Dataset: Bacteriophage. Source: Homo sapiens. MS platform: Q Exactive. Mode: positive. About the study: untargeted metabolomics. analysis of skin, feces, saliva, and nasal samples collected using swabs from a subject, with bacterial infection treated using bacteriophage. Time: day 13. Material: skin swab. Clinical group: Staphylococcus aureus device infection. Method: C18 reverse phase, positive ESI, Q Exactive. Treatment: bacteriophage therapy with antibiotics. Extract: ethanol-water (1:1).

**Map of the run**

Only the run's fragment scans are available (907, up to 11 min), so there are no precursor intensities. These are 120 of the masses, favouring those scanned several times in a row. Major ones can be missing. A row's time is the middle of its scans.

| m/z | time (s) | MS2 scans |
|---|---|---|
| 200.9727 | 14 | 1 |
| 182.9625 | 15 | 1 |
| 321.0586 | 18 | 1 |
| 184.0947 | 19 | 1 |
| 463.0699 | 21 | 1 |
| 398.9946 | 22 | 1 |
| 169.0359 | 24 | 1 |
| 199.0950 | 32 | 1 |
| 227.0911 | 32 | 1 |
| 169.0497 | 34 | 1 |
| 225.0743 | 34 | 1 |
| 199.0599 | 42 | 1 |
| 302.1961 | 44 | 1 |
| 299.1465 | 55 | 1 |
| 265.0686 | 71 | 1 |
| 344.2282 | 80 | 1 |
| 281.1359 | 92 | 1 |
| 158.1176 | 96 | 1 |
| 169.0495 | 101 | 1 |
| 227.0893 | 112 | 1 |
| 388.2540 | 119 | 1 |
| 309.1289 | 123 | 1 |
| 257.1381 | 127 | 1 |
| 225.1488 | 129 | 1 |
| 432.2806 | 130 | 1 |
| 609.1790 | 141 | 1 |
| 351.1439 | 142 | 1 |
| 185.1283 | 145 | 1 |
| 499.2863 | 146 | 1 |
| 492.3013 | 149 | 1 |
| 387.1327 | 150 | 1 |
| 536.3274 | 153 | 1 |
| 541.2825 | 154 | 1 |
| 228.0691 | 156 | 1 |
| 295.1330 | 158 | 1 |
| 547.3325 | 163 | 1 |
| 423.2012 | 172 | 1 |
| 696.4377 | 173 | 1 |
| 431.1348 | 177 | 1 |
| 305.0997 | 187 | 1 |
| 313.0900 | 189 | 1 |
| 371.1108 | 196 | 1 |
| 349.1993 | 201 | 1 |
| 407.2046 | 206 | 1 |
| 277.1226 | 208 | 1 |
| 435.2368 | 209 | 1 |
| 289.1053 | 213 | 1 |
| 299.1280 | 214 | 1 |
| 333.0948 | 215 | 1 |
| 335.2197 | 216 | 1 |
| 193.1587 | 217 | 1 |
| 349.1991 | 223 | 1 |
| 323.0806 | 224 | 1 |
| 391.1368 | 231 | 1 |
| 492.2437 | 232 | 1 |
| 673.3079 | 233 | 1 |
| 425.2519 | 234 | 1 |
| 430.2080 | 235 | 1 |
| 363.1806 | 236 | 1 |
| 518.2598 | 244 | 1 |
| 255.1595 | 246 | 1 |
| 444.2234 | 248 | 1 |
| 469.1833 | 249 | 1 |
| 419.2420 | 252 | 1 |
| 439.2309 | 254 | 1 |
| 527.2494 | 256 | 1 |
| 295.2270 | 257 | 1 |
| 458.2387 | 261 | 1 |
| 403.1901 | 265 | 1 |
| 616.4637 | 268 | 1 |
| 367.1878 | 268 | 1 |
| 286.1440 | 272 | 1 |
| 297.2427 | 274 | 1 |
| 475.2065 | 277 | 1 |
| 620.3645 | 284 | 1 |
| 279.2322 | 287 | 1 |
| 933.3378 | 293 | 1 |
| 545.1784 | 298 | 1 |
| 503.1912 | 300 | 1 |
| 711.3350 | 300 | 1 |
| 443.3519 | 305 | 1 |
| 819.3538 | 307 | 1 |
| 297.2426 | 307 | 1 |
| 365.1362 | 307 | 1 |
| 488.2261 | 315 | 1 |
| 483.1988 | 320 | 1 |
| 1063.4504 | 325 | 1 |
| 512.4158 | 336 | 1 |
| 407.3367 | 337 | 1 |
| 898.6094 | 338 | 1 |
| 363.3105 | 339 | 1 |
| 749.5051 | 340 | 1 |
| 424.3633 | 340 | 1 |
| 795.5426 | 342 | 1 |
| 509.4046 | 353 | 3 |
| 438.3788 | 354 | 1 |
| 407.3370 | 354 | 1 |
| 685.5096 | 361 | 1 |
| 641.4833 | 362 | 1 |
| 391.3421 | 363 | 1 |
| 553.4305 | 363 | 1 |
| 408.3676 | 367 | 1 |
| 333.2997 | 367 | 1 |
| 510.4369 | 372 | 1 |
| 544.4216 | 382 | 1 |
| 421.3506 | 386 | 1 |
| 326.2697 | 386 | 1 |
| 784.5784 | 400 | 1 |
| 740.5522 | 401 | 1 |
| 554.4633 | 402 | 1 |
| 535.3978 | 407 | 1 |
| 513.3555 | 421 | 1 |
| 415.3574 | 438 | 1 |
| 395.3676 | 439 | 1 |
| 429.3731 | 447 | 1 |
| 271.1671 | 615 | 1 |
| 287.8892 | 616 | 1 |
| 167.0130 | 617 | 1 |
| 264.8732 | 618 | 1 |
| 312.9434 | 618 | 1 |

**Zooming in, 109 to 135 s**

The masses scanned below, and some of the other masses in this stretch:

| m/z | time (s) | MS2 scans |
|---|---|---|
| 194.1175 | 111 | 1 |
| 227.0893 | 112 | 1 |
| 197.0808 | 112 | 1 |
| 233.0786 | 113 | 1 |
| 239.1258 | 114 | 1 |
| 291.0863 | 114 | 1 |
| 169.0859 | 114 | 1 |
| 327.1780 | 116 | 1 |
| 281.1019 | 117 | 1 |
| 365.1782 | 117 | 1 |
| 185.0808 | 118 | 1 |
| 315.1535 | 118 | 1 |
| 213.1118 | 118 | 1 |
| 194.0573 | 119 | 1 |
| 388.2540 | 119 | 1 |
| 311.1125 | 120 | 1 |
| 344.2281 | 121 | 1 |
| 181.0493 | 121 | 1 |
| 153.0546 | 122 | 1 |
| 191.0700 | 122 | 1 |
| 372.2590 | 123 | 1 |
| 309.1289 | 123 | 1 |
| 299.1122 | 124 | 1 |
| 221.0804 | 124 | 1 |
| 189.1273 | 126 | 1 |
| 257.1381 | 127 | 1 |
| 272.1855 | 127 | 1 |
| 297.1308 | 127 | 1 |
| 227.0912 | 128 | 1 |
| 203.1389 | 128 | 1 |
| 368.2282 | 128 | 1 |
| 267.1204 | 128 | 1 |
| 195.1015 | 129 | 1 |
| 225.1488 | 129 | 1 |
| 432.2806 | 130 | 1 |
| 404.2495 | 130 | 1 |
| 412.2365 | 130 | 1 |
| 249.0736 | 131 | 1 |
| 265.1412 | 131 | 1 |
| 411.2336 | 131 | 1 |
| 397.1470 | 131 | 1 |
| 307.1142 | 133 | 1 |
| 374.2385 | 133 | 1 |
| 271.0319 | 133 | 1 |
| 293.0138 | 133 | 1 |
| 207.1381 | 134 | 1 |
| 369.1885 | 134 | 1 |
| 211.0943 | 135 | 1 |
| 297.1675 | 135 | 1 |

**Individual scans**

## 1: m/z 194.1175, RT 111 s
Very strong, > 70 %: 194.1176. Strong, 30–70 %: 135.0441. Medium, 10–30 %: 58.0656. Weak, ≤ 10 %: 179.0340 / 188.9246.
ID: Ion C11H16NO2+, likely [M]+ of C11H16NO2; structure open. (p = 0.75).
Structure candidates for C11H16NO2 [M]+, most likely first:
- (4-carboxyphenyl)methyl-trimethylazanium, C[N+](C)(C)Cc1ccc(C(=O)O)cc1: 0.48
- (3-carboxyphenyl)methyl-trimethylazanium, C[N+](C)(C)Cc1cccc(C(=O)O)c1: 0.03
- something else: 0.49
Peak formulas, by exact mass:
- 58.0656 = C3H8N+
- 135.0441 = C8H7O2+
- 194.1176 = C11H16NO2+ precursor

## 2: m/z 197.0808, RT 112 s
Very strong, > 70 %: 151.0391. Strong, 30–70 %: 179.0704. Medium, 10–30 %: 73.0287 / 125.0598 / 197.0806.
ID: [M+H]+ of C10H12O4; best candidate, uncertain: beta-Hydroxypropiovanillone, COc1cc(C(=O)CCO)ccc1O. (p = 0.58). Likely class: Organooxygen compounds.
Structure candidates for C10H12O4 [M+H]+, most likely first:
- beta-Hydroxypropiovanillone, COc1cc(C(=O)CCO)ccc1O: 0.58
- 3-hydroxy-1-(3-hydroxy-4-methoxyphenyl)propan-1-one, COc1ccc(C(=O)CCO)cc1O: 0.03
- something else: 0.39
Peak formulas, by exact mass:
- 73.0287 = C3H5O2+
- 125.0598 = C7H9O2+
- 151.0391 = C8H7O3+
- 179.0704 = C10H11O3+
- 197.0806 = C10H13O4+ precursor

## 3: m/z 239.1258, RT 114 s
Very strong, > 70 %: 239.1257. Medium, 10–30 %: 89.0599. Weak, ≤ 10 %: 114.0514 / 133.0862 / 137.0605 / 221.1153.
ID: Ion formula probably C11H20NaO4+. (p = 0.69).
Peak formulas, by exact mass:
- 89.0599 = C4H9O2+
- 133.0862 = C6H13O3+
- 137.0605 = C8H9O2+
- 221.1153 = C11H18NaO3+
- 239.1257 = C11H20NaO4+ precursor

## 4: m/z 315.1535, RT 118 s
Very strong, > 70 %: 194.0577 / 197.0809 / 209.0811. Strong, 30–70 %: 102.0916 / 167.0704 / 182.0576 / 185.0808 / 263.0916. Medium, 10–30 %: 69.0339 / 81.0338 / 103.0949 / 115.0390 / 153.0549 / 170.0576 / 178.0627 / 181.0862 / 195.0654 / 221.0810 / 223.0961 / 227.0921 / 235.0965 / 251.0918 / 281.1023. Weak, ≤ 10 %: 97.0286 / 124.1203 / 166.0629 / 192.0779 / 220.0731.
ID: By mass alone: 153.0549 C8H9O3+, 115.0390 C5H7O3+, 102.0916 C5H12NO+, 97.0286 C5H5O2+, 81.0338 C5H5O+, 69.0339 C4H5O+.

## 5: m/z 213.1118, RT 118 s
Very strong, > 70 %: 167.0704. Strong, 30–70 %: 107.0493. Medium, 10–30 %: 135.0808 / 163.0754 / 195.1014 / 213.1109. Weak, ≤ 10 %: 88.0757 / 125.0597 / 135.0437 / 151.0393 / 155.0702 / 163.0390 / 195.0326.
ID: [M+H]+ of C11H16O4; best candidate, uncertain: 4-(3-hydroxypropyl)-2,6-dimethoxyphenol, COc1cc(CCCO)cc(OC)c1O. (p = 0.66).
Structure candidates for C11H16O4 [M+H]+, most likely first:
- 4-(3-hydroxypropyl)-2,6-dimethoxyphenol, COc1cc(CCCO)cc(OC)c1O: 0.66
- something else: 0.34
Peak formulas, by exact mass:
- 107.0493 = C7H7O+
- 125.0597 = C7H9O2+
- 135.0437 = C8H7O2+
- 135.0808 = C9H11O+
- 151.0393 = C8H7O3+
- 155.0702 = C8H11O3+
- 163.0754 = C10H11O2+
- 167.0704 = C9H11O3+
- 195.1014 = C11H15O3+
- 213.1109 = C11H17O4+ precursor

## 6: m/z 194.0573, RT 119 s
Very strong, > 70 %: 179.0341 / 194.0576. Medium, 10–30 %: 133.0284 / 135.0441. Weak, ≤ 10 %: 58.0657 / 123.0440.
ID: Reads as calcium adduct ion (CaC4H14N2O4+). (p = 0.63)

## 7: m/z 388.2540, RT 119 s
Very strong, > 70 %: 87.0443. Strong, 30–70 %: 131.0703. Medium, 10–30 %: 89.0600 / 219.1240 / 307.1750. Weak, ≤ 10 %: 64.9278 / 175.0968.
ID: [M+NH4]+ of C16H34O9; best candidate, uncertain: Octaethylene glycol, OCCOCCOCCOCCOCCOCCOCCOCCO. (p = 0.65). Likely class: Organooxygen compounds.
Structure candidates for C16H34O9 [M+NH4]+, most likely first:
- Octaethylene glycol, OCCOCCOCCOCCOCCOCCOCCOCCO: 0.65
- something else: 0.35
Peak formulas, by exact mass:
- 87.0443 = C4H7O2+
- 89.0600 = C4H9O2+
- 131.0703 = C6H11O3+
- 175.0968 = C8H15O4+
- 307.1750 = C14H27O7+

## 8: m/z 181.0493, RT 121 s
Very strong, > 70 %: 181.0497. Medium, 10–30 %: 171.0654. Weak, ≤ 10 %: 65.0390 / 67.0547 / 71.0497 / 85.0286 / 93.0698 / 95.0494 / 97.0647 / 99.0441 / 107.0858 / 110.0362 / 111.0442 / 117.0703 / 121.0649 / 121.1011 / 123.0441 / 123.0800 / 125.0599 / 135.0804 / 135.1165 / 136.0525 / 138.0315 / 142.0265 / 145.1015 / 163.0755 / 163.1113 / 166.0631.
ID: [M+H-H2O]+ of C9H10O5; best candidate, uncertain: Syringic acid, COc1cc(C(=O)O)cc(OC)c1O. (p = 0.54).
Structure candidates for C9H10O5 [M+H-H2O]+, most likely first:
- Syringic acid, COc1cc(C(=O)O)cc(OC)c1O: 0.54
- 3-Hydroxy-4,5-dimethoxybenzoic acid, COc1cc(C(=O)O)cc(O)c1OC: 0.05
- something else: 0.41
Peak formulas, by exact mass:
- 65.0390 = C5H5+
- 67.0547 = C5H7+
- 85.0286 = C4H5O2+
- 93.0698 = C7H9+
- 95.0494 = C6H7O+
- 97.0647 = C6H9O+
- 99.0441 = C5H7O2+
- 110.0362 = C6H6O2+•
- 111.0442 = C6H7O2+
- 123.0441 = C7H7O2+
- 125.0599 = C7H9O2+
- 136.0525 = C8H8O2+•
- 138.0315 = C7H6O3+•
- 142.0265 = C6H6O4+•
- 181.0497 = C9H9O4+ precursor

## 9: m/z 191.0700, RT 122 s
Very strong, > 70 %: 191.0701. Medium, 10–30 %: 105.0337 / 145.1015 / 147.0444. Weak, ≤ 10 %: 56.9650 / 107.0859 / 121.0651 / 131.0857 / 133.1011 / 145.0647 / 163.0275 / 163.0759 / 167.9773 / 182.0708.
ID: Ion formula probably C11H11O3+. This scan alone may not settle the call. (p = 0.89).
Peak formulas, by exact mass:
- 105.0337 = C7H5O+
- 107.0859 = C8H11+
- 121.0651 = C8H9O+
- 145.0647 = C10H9O+
- 147.0444 = C9H7O2+
- 163.0759 = C10H11O2+
- 191.0701 = C11H11O3+ precursor

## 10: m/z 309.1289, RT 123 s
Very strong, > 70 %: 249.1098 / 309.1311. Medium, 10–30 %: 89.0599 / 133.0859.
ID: Ion formula probably C14H22NaO6+. (p = 0.73).
Peak formulas, by exact mass:
- 89.0599 = C4H9O2+
- 133.0859 = C6H13O3+
- 249.1098 = C12H18NaO4+
- 309.1311 = C14H22NaO6+ precursor

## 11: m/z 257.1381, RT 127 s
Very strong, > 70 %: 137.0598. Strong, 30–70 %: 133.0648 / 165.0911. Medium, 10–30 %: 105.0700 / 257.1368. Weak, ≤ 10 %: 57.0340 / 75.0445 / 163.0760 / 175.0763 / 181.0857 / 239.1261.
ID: [M+H]+ of C13H20O5; best candidate, uncertain: 2-[4-(3-Hydroxypropyl)-2-methoxyphenoxy]-1,3-propanediol, COc1cc(CCCO)ccc1OC(CO)CO. (p = 0.65). Likely class: Phenol ethers.
Structure candidates for C13H20O5 [M+H]+, most likely first:
- 2-[4-(3-Hydroxypropyl)-2-methoxyphenoxy]-1,3-propanediol, COc1cc(CCCO)ccc1OC(CO)CO: 0.65
- something else: 0.35
Peak formulas, by exact mass:
- 57.0340 = C3H5O+
- 75.0445 = C3H7O2+
- 105.0700 = C8H9+
- 133.0648 = C9H9O+
- 137.0598 = C8H9O2+
- 163.0760 = C10H11O2+
- 165.0911 = C10H13O2+
- 175.0763 = C11H11O2+
- 181.0857 = C10H13O3+
- 257.1368 = C13H21O5+ precursor

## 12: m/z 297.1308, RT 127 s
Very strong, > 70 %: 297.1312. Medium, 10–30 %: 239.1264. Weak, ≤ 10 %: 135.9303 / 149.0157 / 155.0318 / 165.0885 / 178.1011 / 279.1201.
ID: Ion C13H22NaO6+, likely [M+Na]+ of C13H22O6; structure open. (p = 0.76).
Peak formulas, by exact mass:
- 155.0318 = C5H8NaO4+
- 165.0885 = C8H14NaO2+
- 239.1264 = C11H20NaO4+
- 279.1201 = C13H20NaO5+
- 297.1312 = C13H22NaO6+ precursor

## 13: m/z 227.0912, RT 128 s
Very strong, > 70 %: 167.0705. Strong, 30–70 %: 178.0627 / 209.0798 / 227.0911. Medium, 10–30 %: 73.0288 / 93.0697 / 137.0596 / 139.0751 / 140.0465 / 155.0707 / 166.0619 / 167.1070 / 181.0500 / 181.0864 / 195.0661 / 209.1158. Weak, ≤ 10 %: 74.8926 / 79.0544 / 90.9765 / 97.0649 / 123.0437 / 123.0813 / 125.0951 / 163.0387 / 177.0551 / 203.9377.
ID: Ion C11H15O5+, likely [M+H]+ of C11H14O5; structure open. This scan alone may not settle the call. (p = 0.79).
Peak formulas, by exact mass:
- 73.0288 = C3H5O2+
- 79.0544 = C6H7+
- 93.0697 = C7H9+
- 97.0649 = C6H9O+
- 123.0437 = C7H7O2+
- 123.0813 = C8H11O+
- 137.0596 = C8H9O2+
- 139.0751 = C8H11O2+
- 140.0465 = C7H8O3+•
- 155.0707 = C8H11O3+
- 163.0387 = C9H7O3+
- 166.0619 = C9H10O3+•
- 167.0705 = C9H11O3+
- 177.0551 = C10H9O3+
- 178.0627 = C10H10O3+•
- 181.0500 = C9H9O4+
- 181.0864 = C10H13O3+
- 195.0661 = C10H11O4+
- 227.0911 = C11H15O5+ precursor

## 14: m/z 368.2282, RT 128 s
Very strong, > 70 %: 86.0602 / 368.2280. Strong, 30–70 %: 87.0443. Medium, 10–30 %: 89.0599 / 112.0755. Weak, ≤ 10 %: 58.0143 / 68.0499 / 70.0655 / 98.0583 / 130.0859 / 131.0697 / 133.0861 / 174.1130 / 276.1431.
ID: Ion formula probably C16H34NO8+. (p = 0.64).
Structure candidates for C16H33NO8 [M+H]+, most likely first:
- NCCCC(=O)OCCOCCOCCOCCOCCOCCO: 0.23
- CC(=O)NCCOCCOCCOCCOCCOCCOCCO (in silico): 0.05
- something else: 0.72
Peak formulas, by exact mass:
- 68.0499 = C4H6N+
- 70.0655 = C4H8N+
- 86.0602 = C4H8NO+
- 87.0443 = C4H7O2+
- 89.0599 = C4H9O2+
- 112.0755 = C6H10NO+
- 130.0859 = C6H12NO2+
- 131.0697 = C6H11O3+
- 133.0861 = C6H13O3+
- 174.1130 = C8H16NO3+
- 368.2280 = C16H34NO8+ precursor

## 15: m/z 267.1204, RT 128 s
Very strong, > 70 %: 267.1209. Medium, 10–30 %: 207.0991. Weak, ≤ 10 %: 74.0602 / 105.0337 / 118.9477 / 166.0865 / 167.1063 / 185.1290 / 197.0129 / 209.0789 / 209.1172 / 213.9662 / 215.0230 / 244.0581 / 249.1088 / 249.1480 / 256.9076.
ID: Ion formula probably C12H20NaO5+. (p = 0.79).
Peak formulas, by exact mass:
- 105.0337 = C7H5O+
- 167.1063 = C10H15O2+
- 207.0991 = C10H16NaO3+
- 209.0789 = C9H14NaO4+
- 209.1172 = C12H17O3+
- 267.1209 = C12H20NaO5+ precursor

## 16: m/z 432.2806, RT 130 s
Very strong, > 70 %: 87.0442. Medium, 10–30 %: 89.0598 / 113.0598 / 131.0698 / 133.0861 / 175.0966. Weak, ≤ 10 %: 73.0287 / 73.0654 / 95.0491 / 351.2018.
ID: Likely Nonaethylene glycol, OCCOCCOCCOCCOCCOCCOCCOCCOCCO (C18H38O10, [M+NH4]+). (p = 0.78). Likely class: Organooxygen compounds.
Structure candidates for C18H38O10 [M+NH4]+, most likely first:
- Nonaethylene glycol, OCCOCCOCCOCCOCCOCCOCCOCCOCCO: 0.78
- something else: 0.22
Peak formulas, by exact mass:
- 73.0287 = C3H5O2+
- 73.0654 = C4H9O+
- 87.0442 = C4H7O2+
- 89.0598 = C4H9O2+ from *CCOCCO
- 95.0491 = C6H7O+
- 113.0598 = C6H9O2+
- 131.0698 = C6H11O3+
- 133.0861 = C6H13O3+ from *CCOCCOCCO
- 175.0966 = C8H15O4+
- 351.2018 = C16H31O8+

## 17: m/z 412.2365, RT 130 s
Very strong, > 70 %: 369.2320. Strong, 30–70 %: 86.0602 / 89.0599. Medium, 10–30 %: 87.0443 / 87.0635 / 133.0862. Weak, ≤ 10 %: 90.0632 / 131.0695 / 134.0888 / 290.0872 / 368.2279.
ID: Neutral losses: HNCO to 369.2320. By mass alone: 133.0862 C6H13O3+, 89.0599 C4H9O2+, 87.0443 C4H7O2+, 86.0602 C4H8NO+. Possible markers: 133.0862 (polyethylene glycol unit), 89.0599 (polyethylene glycol unit). Tentative formulas, best first: C18H38NO7S+ 0.26.

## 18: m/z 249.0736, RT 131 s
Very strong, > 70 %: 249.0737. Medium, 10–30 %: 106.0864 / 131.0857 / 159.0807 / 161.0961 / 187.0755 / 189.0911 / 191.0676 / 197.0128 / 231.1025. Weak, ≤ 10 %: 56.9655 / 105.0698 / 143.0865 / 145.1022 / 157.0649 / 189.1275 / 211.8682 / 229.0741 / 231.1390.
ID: Comes out with scan 13, and together they fit one molecule, C11H14O5, as [M+H]+ there and [M+Na]+ here. That would make the ion C11H14NaO5+.

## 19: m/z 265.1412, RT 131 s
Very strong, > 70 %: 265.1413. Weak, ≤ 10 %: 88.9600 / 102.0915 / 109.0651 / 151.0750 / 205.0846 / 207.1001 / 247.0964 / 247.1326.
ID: Ion formula probably C13H22NaO4+. This scan alone may not settle the call. (p = 0.71).
Peak formulas, by exact mass:
- 109.0651 = C7H9O+
- 151.0750 = C9H11O2+
- 205.0846 = C10H14NaO3+
- 207.1001 = C10H16NaO3+
- 265.1413 = C13H22NaO4+ precursor

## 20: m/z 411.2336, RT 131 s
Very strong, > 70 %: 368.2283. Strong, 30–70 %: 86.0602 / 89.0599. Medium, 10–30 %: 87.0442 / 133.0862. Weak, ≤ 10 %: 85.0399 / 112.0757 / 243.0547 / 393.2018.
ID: Neutral losses: HNCO to 368.2283. By mass alone: 133.0862 C6H13O3+, 112.0757 C6H10NO+, 89.0599 C4H9O2+, 87.0442 C4H7O2+, 86.0602 C4H8NO+, 85.0399 C3H5N2O+. Possible markers: 133.0862 (polyethylene glycol unit), 89.0599 (polyethylene glycol unit). Tentative formulas, best first: C17H35N2O9+ 0.40.

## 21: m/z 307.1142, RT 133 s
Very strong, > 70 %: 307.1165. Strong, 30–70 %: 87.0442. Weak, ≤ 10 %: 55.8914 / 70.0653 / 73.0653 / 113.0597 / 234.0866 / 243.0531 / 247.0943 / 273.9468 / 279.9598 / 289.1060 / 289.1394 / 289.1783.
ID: Ion C14H20NaO6+, likely [M+Na]+ of C14H20O6; structure open. This scan alone may not settle the call. (p = 0.85).
Peak formulas, by exact mass:
- 73.0653 = C4H9O+
- 87.0442 = C4H7O2+
- 113.0597 = C6H9O2+
- 234.0866 = C11H15NaO4+•
- 247.0943 = C12H16NaO4+
- 289.1060 = C14H18NaO5+
- 307.1165 = C14H20NaO6+ precursor

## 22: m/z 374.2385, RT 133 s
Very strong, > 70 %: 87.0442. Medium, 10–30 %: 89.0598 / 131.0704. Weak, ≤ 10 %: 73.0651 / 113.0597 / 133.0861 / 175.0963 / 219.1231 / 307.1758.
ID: Ion formula probably C15H36NO9+. (p = 0.66).
Structure candidates for C15H32O9 [M+NH4]+, most likely first:
- COC(O)COCCOCCOCCOCCOCCOCCO: 0.41
- something else: 0.59
Peak formulas, by exact mass:
- 73.0651 = C4H9O+
- 87.0442 = C4H7O2+
- 89.0598 = C4H9O2+
- 113.0597 = C6H9O2+
- 131.0704 = C6H11O3+
- 133.0861 = C6H13O3+
- 175.0963 = C8H15O4+
- 307.1758 = C14H27O7+

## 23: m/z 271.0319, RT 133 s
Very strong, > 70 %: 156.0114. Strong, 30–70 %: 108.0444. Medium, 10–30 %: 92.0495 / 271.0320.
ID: Level 2: sulfamethizole | C9H10N4O2S2 | [M+H]+ | Cc1nnc(NS(=O)(=O)c2ccc(N)cc2)s1. (Benzenoids / Benzene and substituted derivatives).
Peak formulas, by exact mass:
- 92.0495 = C6H6N+ from *c1ccc(N)cc1
- 108.0444 = C6H6NO+
- 156.0114 = C6H6NO2S+ from *S(=O)(=O)c1ccc(N)cc1
- 271.0320 = C9H11N4O2S2+ precursor

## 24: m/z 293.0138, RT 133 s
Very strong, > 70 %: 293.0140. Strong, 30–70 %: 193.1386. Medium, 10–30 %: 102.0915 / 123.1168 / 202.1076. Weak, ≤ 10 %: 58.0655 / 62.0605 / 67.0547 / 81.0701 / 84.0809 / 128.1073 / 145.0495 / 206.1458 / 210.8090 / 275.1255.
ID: Comes out with scan 23, and together they fit one molecule, C9H10N4O2S2, as [M+H]+ there and [M+Na]+ here. That would make the ion C9H10N4NaO2S2+.

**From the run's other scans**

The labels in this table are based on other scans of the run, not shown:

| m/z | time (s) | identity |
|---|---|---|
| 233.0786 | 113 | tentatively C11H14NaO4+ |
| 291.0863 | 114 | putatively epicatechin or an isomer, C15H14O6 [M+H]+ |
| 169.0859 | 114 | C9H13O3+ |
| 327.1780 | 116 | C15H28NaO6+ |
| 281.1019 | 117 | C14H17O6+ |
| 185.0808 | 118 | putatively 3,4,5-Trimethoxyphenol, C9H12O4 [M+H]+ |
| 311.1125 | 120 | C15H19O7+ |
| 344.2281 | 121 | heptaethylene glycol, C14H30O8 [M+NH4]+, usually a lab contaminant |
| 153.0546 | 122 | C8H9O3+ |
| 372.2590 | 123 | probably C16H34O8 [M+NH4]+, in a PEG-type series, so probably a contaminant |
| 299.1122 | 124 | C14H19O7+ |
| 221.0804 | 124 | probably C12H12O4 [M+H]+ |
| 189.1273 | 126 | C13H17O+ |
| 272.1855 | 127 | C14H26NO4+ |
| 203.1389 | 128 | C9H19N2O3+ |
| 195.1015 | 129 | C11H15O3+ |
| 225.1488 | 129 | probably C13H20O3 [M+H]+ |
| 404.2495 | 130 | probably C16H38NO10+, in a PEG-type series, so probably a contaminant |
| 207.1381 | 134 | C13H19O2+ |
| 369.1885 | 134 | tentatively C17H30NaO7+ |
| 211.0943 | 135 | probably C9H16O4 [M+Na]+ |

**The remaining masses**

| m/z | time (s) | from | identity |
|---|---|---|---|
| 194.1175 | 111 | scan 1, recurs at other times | probably C11H16NO2 [M]+ (perhaps background, or a peak's tail) |
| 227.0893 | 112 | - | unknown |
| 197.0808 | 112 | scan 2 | tentatively beta-Hydroxypropiovanillone, C10H12O4 [M+H]+ |
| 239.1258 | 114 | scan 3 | tentatively C11H20NaO4+ |
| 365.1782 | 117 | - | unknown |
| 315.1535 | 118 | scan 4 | unknown |
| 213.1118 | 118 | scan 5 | tentatively 4-(3-hydroxypropyl)-2,6-dimethoxyphenol, C11H16O4 [M+H]+ |
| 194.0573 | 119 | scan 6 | probably a calcium adduct ion |
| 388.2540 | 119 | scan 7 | tentatively Octaethylene glycol, C16H34O9 [M+NH4]+, usually a lab contaminant |
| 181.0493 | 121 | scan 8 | tentatively Syringic acid, C9H10O5 [M+H-H2O]+ |
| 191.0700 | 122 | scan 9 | tentatively C11H11O3+ |
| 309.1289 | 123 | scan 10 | tentatively C14H22NaO6+ |
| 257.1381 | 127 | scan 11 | tentatively 2-[4-(3-Hydroxypropyl)-2-methoxyphenoxy]-1,3-propanediol, C13H20O5 [M+H]+ |
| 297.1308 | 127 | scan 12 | probably C13H22O6 [M+Na]+ |
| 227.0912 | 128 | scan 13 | probably C11H14O5 [M+H]+ |
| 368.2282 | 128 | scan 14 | tentatively C16H34NO8+ |
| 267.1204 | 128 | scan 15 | tentatively C12H20NaO5+ |
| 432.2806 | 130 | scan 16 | likely Nonaethylene glycol, C18H38O10 [M+NH4]+, usually a lab contaminant |
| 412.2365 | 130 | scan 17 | unknown |
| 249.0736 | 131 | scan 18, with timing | probably [M+Na]+ of the molecule that gives 227.0912 (C11H14O5) |
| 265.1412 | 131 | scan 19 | tentatively C13H22NaO4+ |
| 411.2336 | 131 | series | likely an ethoxylated polymer, in a series 44.026 Da apart in neutral mass |
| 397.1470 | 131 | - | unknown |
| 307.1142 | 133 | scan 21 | probably C14H20O6 [M+Na]+ |
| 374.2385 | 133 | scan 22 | tentatively C15H36NO9+ |
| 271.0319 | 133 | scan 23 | putatively sulfamethizole, C9H10N4O2S2 [M+H]+, often an added standard |
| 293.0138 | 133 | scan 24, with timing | probably [M+Na]+ of the molecule that gives 271.0319 (putatively sulfamethizole), often an added standard |
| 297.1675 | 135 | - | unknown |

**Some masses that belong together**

- At 128 s, 2 masses probably come from one molecule, C11H14O5: 227.0912 [M+H]+ and 249.0736 [M+Na]+.
- At 133 s, 2 masses probably come from one molecule, putatively sulfamethizole (C9H10N4O2S2), often an added standard: 271.0319 [M+H]+ and 293.0138 [M+Na]+.